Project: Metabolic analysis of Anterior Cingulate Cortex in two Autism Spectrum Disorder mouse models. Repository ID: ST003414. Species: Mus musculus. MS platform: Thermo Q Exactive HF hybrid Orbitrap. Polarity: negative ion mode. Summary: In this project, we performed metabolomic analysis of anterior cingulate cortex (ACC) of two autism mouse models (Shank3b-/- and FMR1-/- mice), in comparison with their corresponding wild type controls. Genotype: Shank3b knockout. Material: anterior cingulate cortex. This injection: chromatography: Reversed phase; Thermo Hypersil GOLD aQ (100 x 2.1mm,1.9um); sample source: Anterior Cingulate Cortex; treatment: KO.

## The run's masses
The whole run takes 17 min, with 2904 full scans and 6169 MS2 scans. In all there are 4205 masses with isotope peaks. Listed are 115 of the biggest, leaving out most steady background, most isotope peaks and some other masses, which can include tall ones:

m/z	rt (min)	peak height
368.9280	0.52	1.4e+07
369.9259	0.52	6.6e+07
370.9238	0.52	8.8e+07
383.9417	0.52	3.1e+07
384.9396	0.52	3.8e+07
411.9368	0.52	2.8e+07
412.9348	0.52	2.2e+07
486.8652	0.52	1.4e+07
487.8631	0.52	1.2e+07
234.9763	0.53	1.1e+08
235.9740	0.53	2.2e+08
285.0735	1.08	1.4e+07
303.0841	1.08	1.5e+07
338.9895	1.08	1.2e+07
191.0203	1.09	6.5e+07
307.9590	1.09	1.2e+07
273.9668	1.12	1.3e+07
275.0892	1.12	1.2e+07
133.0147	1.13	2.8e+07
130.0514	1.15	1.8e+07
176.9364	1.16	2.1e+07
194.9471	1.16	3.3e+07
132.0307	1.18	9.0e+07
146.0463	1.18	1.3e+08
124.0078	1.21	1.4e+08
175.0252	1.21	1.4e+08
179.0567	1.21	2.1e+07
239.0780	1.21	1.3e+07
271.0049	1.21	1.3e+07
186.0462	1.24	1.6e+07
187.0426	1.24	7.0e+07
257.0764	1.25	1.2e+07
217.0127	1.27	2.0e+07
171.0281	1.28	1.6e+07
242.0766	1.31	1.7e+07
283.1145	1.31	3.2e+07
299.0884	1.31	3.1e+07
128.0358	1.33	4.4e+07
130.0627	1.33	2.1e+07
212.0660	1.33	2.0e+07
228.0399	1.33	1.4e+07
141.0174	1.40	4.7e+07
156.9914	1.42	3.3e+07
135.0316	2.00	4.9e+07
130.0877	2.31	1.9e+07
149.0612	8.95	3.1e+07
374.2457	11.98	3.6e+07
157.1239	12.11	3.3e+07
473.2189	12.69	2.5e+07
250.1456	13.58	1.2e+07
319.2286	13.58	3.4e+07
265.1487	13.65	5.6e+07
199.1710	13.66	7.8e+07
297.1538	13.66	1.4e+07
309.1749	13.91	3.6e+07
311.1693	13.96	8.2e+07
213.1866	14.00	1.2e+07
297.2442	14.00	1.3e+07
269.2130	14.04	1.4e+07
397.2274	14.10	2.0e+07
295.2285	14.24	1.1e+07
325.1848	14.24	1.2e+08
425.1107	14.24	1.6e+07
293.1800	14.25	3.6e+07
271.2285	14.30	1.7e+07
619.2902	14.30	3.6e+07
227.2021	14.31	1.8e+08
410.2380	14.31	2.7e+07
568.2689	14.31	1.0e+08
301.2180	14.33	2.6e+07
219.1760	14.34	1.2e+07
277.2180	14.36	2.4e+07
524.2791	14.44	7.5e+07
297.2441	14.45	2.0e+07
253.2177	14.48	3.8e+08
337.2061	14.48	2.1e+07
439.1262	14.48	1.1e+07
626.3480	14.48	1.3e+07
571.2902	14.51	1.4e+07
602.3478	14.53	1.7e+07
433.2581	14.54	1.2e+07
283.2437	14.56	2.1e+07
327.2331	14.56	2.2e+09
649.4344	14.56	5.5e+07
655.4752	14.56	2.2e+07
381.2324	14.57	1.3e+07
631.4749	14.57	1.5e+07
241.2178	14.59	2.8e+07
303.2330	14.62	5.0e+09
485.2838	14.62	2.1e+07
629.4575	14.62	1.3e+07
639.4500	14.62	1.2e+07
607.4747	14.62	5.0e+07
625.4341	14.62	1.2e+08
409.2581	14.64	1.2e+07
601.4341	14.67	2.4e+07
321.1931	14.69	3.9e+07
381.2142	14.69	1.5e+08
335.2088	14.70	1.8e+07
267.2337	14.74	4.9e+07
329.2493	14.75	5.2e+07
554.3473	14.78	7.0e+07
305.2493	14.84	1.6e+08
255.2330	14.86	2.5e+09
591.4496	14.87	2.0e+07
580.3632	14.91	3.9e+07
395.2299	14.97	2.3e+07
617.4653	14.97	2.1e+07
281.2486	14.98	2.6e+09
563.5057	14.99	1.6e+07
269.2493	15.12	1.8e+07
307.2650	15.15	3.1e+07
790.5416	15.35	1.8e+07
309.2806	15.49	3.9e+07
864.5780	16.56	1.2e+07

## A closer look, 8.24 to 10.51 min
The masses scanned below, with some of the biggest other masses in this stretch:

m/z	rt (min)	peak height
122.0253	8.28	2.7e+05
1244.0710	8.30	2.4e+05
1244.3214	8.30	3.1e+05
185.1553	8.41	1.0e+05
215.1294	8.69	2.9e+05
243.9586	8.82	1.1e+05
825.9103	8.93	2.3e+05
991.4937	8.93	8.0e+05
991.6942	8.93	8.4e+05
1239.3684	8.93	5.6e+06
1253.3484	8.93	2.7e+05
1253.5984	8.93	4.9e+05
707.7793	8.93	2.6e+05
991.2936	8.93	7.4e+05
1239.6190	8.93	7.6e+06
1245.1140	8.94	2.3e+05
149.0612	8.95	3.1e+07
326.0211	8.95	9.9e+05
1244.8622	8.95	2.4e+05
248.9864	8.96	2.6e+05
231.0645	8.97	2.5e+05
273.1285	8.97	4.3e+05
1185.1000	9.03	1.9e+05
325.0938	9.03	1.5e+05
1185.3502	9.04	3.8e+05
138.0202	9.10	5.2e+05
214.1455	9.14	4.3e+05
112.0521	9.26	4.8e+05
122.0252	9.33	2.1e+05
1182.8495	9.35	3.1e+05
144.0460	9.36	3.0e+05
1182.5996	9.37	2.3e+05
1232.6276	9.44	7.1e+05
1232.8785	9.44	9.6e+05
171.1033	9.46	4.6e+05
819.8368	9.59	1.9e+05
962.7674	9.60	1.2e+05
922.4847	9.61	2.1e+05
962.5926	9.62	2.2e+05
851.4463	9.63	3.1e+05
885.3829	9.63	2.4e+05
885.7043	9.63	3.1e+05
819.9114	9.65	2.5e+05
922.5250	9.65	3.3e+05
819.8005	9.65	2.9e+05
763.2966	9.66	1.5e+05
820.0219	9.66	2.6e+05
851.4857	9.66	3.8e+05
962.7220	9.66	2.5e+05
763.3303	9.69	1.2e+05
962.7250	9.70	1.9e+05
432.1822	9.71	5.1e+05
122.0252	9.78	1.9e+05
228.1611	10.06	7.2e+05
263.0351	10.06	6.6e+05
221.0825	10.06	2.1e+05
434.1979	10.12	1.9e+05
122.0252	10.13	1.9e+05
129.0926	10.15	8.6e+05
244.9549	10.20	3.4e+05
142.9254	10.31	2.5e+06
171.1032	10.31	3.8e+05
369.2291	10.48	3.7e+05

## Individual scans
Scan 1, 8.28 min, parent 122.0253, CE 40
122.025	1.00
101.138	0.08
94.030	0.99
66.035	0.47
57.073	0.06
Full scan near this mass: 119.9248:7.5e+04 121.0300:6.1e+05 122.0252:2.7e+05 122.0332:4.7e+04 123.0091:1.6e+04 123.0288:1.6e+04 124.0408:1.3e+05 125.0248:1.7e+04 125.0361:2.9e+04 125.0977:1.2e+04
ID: Likely formula C6H5NO2 ([M-H]-, ion C6H4NO2-). (p = 0.91).
Structure candidates for C6H5NO2 [M-H]-, most likely first: 4-oxo-1H-pyridine-2-carbaldehyde, O=Cc1cc(=O)cc[nH]1 (7%); 3H-pyrrole-2,4-dicarbaldehyde, O=CC1=CN=C(C=O)C1 (3%); 4-oxo-3H-pyridine-2-carbaldehyde, O=CC1=NC=CC(=O)C1 (3%); 6-oxo-1H-pyridine-2-carbaldehyde, O=Cc1cccc(=O)[nH]1 (3%); not listed (84%)
Peak assignments: 122.025 C6H4NO2- precursor; 94.030 C5H4NO- loss of CO; 66.035 C4H4N- loss of C2O2

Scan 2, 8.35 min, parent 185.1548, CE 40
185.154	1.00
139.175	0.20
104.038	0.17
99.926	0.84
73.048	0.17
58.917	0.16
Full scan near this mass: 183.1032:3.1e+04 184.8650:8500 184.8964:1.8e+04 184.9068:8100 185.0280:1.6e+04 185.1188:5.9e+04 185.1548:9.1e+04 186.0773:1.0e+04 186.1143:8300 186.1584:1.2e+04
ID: Best ion formula, uncertain: C11H21O2-. The spectrum may be mixed.

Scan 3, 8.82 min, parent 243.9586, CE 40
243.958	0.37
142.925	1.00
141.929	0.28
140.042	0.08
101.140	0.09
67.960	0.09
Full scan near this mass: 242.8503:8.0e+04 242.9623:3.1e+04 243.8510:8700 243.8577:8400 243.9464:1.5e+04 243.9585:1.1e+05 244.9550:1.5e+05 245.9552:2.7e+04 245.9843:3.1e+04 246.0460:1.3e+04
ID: Reads as inorganic or metal-containing ion. (p = 0.65)

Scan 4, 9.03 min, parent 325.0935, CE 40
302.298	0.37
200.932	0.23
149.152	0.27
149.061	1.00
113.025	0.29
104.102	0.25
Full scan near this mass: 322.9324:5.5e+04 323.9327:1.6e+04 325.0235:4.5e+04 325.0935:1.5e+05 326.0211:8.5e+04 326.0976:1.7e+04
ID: Best ion formula, uncertain: C15H17O8-. (p = 0.63).
Peak assignments: 149.061 C9H9O2-; 113.025 C5H5O3-

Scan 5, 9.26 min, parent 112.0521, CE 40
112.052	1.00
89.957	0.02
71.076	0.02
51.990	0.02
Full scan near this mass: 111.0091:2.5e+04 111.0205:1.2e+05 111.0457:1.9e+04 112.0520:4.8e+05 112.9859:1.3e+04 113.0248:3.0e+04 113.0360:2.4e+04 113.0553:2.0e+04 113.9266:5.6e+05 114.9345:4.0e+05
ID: Composition C4H6N3O-; not identified further.

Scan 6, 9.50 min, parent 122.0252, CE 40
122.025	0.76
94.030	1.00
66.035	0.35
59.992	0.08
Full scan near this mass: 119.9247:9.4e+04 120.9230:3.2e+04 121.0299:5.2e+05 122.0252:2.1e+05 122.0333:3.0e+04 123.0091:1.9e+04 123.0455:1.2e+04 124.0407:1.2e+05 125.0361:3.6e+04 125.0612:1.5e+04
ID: Likely formula C6H5NO2 ([M-H]-, ion C6H4NO2-). (p = 0.93).
Structure candidates for C6H5NO2 [M-H]-, most likely first: 3-Hydroxyisonicotinaldehyde, O=Cc1ccncc1O (11%); 4-oxo-1H-pyridine-2-carbaldehyde, O=Cc1cc(=O)cc[nH]1 (5%); 2-methylpyridine-3,4-dione, CC1=NC=CC(=O)C1=O (4%); not listed (80%)
Peak assignments: 122.025 C6H4NO2- precursor; 94.030 C5H4NO- loss of CO; 66.035 C4H4N- loss of C2O2

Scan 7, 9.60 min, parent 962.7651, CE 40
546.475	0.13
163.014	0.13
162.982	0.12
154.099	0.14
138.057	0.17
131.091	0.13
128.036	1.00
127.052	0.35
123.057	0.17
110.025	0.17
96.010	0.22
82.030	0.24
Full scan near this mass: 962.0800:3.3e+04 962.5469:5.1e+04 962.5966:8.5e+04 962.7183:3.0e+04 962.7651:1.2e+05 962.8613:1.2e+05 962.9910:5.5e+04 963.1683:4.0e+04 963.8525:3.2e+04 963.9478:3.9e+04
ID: No confident formula. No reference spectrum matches. The spectrum may be mixed.

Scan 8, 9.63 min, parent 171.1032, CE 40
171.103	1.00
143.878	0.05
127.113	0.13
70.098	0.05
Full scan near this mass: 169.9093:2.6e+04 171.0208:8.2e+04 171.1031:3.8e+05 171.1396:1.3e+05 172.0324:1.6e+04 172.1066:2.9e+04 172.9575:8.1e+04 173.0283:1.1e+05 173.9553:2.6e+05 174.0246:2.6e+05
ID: Composition C9H15O3-; not identified further. (p = 0.97).
Peak assignments: 171.103 C9H15O3- precursor; 127.113 C8H15O- loss of CO2

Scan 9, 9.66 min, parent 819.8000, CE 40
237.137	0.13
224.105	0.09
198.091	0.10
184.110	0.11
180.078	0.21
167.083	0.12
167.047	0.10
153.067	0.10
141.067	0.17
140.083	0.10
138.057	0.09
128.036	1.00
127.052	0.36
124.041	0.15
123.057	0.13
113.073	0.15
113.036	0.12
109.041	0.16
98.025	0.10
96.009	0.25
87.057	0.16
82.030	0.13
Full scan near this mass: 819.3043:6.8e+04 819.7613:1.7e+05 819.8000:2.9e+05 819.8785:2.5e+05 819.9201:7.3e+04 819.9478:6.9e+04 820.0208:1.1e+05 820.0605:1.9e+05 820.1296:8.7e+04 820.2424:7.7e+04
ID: No confident formula. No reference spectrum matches. The spectrum may be mixed.

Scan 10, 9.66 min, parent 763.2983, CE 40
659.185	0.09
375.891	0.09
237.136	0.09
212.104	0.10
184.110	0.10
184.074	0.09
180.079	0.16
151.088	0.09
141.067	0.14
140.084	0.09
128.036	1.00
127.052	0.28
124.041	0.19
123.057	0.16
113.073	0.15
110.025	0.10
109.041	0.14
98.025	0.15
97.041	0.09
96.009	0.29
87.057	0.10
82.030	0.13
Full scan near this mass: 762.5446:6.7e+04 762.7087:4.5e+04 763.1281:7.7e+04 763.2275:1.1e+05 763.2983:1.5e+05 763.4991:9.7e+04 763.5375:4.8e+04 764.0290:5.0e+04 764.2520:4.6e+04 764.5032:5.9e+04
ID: No confident formula. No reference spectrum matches. The spectrum may be mixed.

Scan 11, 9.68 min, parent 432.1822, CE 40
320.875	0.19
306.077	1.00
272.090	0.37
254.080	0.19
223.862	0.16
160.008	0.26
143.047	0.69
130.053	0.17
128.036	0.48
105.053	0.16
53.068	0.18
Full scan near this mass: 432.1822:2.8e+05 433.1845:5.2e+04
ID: Likely formula C18H31N3O7S ([M-H]-, ion C18H30N3O7S-). (p = 0.94). Class: Carboxylic acids and derivatives.
Structure candidates for C18H31N3O7S [M-H]-, most likely first: CCCCCC(CC=O)SCC(NC(=O)CCC(N)C(=O)O)C(=O)NCC(=O)O (19%); not listed (81%)
Peak assignments: 306.077 C10H16N3O6S-; 272.090 C10H14N3O6-; 254.080 C10H12N3O5-; 160.008 C5H6NO3S-; 143.047 C5H7N2O3-; 128.036 C5H6NO3-

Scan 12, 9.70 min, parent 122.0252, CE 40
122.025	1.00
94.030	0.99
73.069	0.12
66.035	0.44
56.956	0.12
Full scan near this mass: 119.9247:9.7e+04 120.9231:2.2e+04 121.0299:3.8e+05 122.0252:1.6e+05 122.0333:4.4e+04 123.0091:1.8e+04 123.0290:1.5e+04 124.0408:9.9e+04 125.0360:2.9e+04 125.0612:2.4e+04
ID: Likely formula C6H5NO2 ([M-H]-, ion C6H4NO2-). (p = 0.92).
Structure candidates for C6H5NO2 [M-H]-, most likely first: 1-ethenylpyrrole-2,3-dione, C=CN1C=CC(=O)C1=O (7%); 3H-pyrrole-2,4-dicarbaldehyde, O=CC1=CN=C(C=O)C1 (3%); 4-oxo-3H-pyridine-2-carbaldehyde, O=CC1=NC=CC(=O)C1 (3%); not listed (87%)
Peak assignments: 122.025 C6H4NO2- precursor; 94.030 C5H4NO- loss of CO; 66.035 C4H4N- loss of C2O2

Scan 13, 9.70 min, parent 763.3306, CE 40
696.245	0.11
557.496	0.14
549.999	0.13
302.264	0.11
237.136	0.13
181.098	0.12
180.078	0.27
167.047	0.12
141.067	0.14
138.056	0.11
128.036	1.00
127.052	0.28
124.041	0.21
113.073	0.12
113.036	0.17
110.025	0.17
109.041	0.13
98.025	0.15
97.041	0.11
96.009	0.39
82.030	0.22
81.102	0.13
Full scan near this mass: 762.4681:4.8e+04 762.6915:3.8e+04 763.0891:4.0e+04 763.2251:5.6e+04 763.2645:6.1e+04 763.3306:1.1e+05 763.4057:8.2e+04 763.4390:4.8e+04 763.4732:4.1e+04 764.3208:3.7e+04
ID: No confident formula. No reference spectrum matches. The spectrum may be mixed.

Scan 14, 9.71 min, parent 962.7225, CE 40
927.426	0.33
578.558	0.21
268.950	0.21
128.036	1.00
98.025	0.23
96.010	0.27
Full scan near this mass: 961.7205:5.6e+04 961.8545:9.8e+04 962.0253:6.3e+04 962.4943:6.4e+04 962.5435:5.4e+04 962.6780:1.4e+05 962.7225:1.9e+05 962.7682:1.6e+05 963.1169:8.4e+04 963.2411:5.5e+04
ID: No confident formula. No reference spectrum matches. The spectrum may be mixed.

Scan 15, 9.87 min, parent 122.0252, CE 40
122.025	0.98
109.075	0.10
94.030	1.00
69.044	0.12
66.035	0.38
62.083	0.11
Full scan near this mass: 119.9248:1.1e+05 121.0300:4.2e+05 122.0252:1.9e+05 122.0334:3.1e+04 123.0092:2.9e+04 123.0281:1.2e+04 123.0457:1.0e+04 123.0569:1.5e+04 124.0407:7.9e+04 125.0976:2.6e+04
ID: Likely formula C6H5NO2 ([M-H]-, ion C6H4NO2-). (p = 0.92).
Structure candidates for C6H5NO2 [M-H]-, most likely first: 2-oxo-2-(1H-pyrrol-2-yl)acetaldehyde, O=CC(=O)c1ccc[nH]1 (11%); 3-Hydroxyisonicotinaldehyde, O=Cc1ccncc1O (6%); 1-ethenylpyrrole-2,3-dione, C=CN1C=CC(=O)C1=O (5%); not listed (78%)
Peak assignments: 122.025 C6H4NO2- precursor; 94.030 C5H4NO- loss of CO; 66.035 C4H4N- loss of C2O2

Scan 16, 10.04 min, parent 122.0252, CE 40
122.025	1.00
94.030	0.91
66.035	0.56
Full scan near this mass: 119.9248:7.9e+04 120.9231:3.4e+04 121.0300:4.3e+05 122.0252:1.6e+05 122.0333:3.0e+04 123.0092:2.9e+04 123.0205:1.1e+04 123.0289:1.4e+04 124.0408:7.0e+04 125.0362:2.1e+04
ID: Likely formula C6H5NO2 ([M-H]-, ion C6H4NO2-). (p = 0.99).
Structure candidates for C6H5NO2 [M-H]-, most likely first: 1H-pyrrole-2,5-dicarbaldehyde, O=Cc1ccc(C=O)[nH]1 (8%); 1H-pyrrole-2,4-dicarbaldehyde, O=Cc1c[nH]c(C=O)c1 (5%); not listed (87%)
Peak assignments: 122.025 C6H4NO2- precursor; 94.030 C5H4NO- loss of CO; 66.035 C4H4N- loss of C2O2

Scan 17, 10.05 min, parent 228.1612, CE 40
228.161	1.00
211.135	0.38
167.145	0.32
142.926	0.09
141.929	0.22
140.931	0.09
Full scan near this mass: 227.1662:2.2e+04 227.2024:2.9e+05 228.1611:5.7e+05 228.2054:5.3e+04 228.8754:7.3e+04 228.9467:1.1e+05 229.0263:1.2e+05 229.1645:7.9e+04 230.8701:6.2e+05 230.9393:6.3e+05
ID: Likely formula C12H23NO3 ([M-H]-, ion C12H22NO3-). (p = 0.99).
Structure candidates for C12H23NO3 [M-H]-, most likely first: 12-amino-12-oxododecanoic acid, NC(=O)CCCCCCCCCCC(=O)O (in silico) (20%); not listed (80%)
Peak assignments: 228.161 C12H22NO3- precursor; 211.135 C12H19O3- loss of NH3; 167.145 C11H19O- loss of CH3NO2

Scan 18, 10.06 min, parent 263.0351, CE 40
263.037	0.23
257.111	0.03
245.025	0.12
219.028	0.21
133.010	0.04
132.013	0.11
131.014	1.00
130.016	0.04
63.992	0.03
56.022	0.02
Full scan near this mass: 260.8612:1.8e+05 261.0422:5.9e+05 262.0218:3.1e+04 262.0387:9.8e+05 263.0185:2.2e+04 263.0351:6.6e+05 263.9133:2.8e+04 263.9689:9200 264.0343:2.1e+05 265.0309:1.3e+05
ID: The ion at 131.014 would be the monomer if this is a proton-bound dimer. Neutral losses: H2O to 245.025. Formula candidates: C8H11N2O6S- 0.72. The first would be C8H12N2O6S as [M-H]-. Assuming C8H11N2O6S-: fragments: 245.025 C8H9N2O5S-, 132.013 C4H6NO2S-. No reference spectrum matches.

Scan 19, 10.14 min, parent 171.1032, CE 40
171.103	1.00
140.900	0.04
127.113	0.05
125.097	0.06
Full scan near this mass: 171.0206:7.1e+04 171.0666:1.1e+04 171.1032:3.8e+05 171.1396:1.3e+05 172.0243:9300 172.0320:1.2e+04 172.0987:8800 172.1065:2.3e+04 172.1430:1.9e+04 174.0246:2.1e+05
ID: Composition C9H15O3-; not identified further. (p = 0.99).
Peak assignments: 171.103 C9H15O3- precursor; 127.113 C8H15O- loss of CO2; 125.097 C8H13O- loss of CH2O2

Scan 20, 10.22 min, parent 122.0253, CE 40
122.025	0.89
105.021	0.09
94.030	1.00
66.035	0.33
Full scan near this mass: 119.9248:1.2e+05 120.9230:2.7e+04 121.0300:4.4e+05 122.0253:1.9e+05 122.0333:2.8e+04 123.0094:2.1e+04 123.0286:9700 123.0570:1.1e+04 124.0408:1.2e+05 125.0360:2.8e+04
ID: Likely formula C6H5NO2 ([M-H]-, ion C6H4NO2-). (p = 0.92).
Structure candidates for C6H5NO2 [M-H]-, most likely first: 3-Hydroxyisonicotinaldehyde, O=Cc1ccncc1O (7%); 4-oxo-1H-pyridine-2-carbaldehyde, O=Cc1cc(=O)cc[nH]1 (5%); 2-methylpyridine-3,4-dione, CC1=NC=CC(=O)C1=O (3%); not listed (85%)
Peak assignments: 122.025 C6H4NO2- precursor; 94.030 C5H4NO- loss of CO; 66.035 C4H4N- loss of C2O2

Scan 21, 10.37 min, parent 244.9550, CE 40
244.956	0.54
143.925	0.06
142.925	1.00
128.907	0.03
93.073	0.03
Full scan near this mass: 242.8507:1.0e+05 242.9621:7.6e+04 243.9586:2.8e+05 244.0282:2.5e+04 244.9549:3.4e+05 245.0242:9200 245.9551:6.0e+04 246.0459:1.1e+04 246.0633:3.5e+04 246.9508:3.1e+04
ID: Reads as inorganic or metal-containing ion. (p = 0.65)

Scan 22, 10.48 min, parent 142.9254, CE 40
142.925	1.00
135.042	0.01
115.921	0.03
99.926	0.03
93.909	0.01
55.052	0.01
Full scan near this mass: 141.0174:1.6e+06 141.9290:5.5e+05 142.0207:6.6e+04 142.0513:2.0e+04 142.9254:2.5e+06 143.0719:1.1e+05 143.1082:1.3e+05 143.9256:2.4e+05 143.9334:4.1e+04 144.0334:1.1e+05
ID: Best ion formula, uncertain: C3BrN2-. This scan alone may not settle the call.

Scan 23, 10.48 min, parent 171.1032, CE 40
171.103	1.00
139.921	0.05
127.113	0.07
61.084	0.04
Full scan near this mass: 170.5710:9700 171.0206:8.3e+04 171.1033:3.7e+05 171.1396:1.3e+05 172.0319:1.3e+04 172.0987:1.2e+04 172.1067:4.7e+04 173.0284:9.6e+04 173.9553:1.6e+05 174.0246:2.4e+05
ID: Composition C9H15O3-; not identified further.

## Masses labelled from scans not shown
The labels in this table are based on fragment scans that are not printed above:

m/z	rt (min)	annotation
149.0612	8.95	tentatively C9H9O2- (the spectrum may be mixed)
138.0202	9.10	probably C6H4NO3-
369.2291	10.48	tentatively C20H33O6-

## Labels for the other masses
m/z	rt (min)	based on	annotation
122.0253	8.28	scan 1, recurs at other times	probably C6H5NO2 [M-H]- (perhaps background, or a peak's tail)
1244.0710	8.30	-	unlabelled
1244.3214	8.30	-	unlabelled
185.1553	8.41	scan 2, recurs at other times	tentatively C11H21O2- (the spectrum may be mixed) (perhaps background, or a peak's tail)
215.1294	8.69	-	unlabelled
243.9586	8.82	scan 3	probably an inorganic or metal-containing ion
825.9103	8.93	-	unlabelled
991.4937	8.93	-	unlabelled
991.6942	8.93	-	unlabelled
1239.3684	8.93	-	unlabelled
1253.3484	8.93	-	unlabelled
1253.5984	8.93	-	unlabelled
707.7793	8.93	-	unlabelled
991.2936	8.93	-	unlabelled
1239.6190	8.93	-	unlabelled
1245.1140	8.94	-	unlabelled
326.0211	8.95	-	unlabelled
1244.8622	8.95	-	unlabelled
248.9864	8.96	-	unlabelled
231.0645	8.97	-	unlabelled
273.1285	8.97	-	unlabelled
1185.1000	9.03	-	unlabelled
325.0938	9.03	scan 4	tentatively C15H17O8-
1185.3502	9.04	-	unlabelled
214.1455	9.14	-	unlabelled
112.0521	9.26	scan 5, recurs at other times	probably C4H6N3O- (perhaps background, or a peak's tail)
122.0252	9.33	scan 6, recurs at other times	probably C6H5NO2 [M-H]- (perhaps background, or a peak's tail)
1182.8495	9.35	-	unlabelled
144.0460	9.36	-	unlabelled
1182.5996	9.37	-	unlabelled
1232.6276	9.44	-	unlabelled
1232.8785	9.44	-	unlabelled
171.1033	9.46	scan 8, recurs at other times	C9H15O3- (perhaps background, or a peak's tail)
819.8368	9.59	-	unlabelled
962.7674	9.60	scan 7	unlabelled
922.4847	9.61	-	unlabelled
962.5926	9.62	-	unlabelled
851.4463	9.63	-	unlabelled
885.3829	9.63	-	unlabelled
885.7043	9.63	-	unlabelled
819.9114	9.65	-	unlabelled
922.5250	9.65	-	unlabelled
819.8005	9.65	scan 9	unlabelled
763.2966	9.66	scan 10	unlabelled
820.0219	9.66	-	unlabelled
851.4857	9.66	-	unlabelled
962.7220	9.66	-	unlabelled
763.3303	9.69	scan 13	unlabelled
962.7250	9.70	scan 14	unlabelled
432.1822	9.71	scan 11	probably C18H31N3O7S [M-H]-
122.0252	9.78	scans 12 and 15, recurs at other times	probably C6H5NO2 [M-H]- (perhaps background, or a peak's tail)
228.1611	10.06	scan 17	probably C12H23NO3 [M-H]-
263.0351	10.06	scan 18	unlabelled
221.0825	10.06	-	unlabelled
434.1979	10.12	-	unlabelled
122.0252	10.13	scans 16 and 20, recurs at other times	probably C6H5NO2 [M-H]- (perhaps background, or a peak's tail)
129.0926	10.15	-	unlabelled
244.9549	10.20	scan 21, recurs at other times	probably an inorganic or metal-containing ion (perhaps background, or a peak's tail)
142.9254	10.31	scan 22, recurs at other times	tentatively C3BrN2- (perhaps background, or a peak's tail)
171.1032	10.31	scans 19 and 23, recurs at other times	C9H15O3- (perhaps background, or a peak's tail)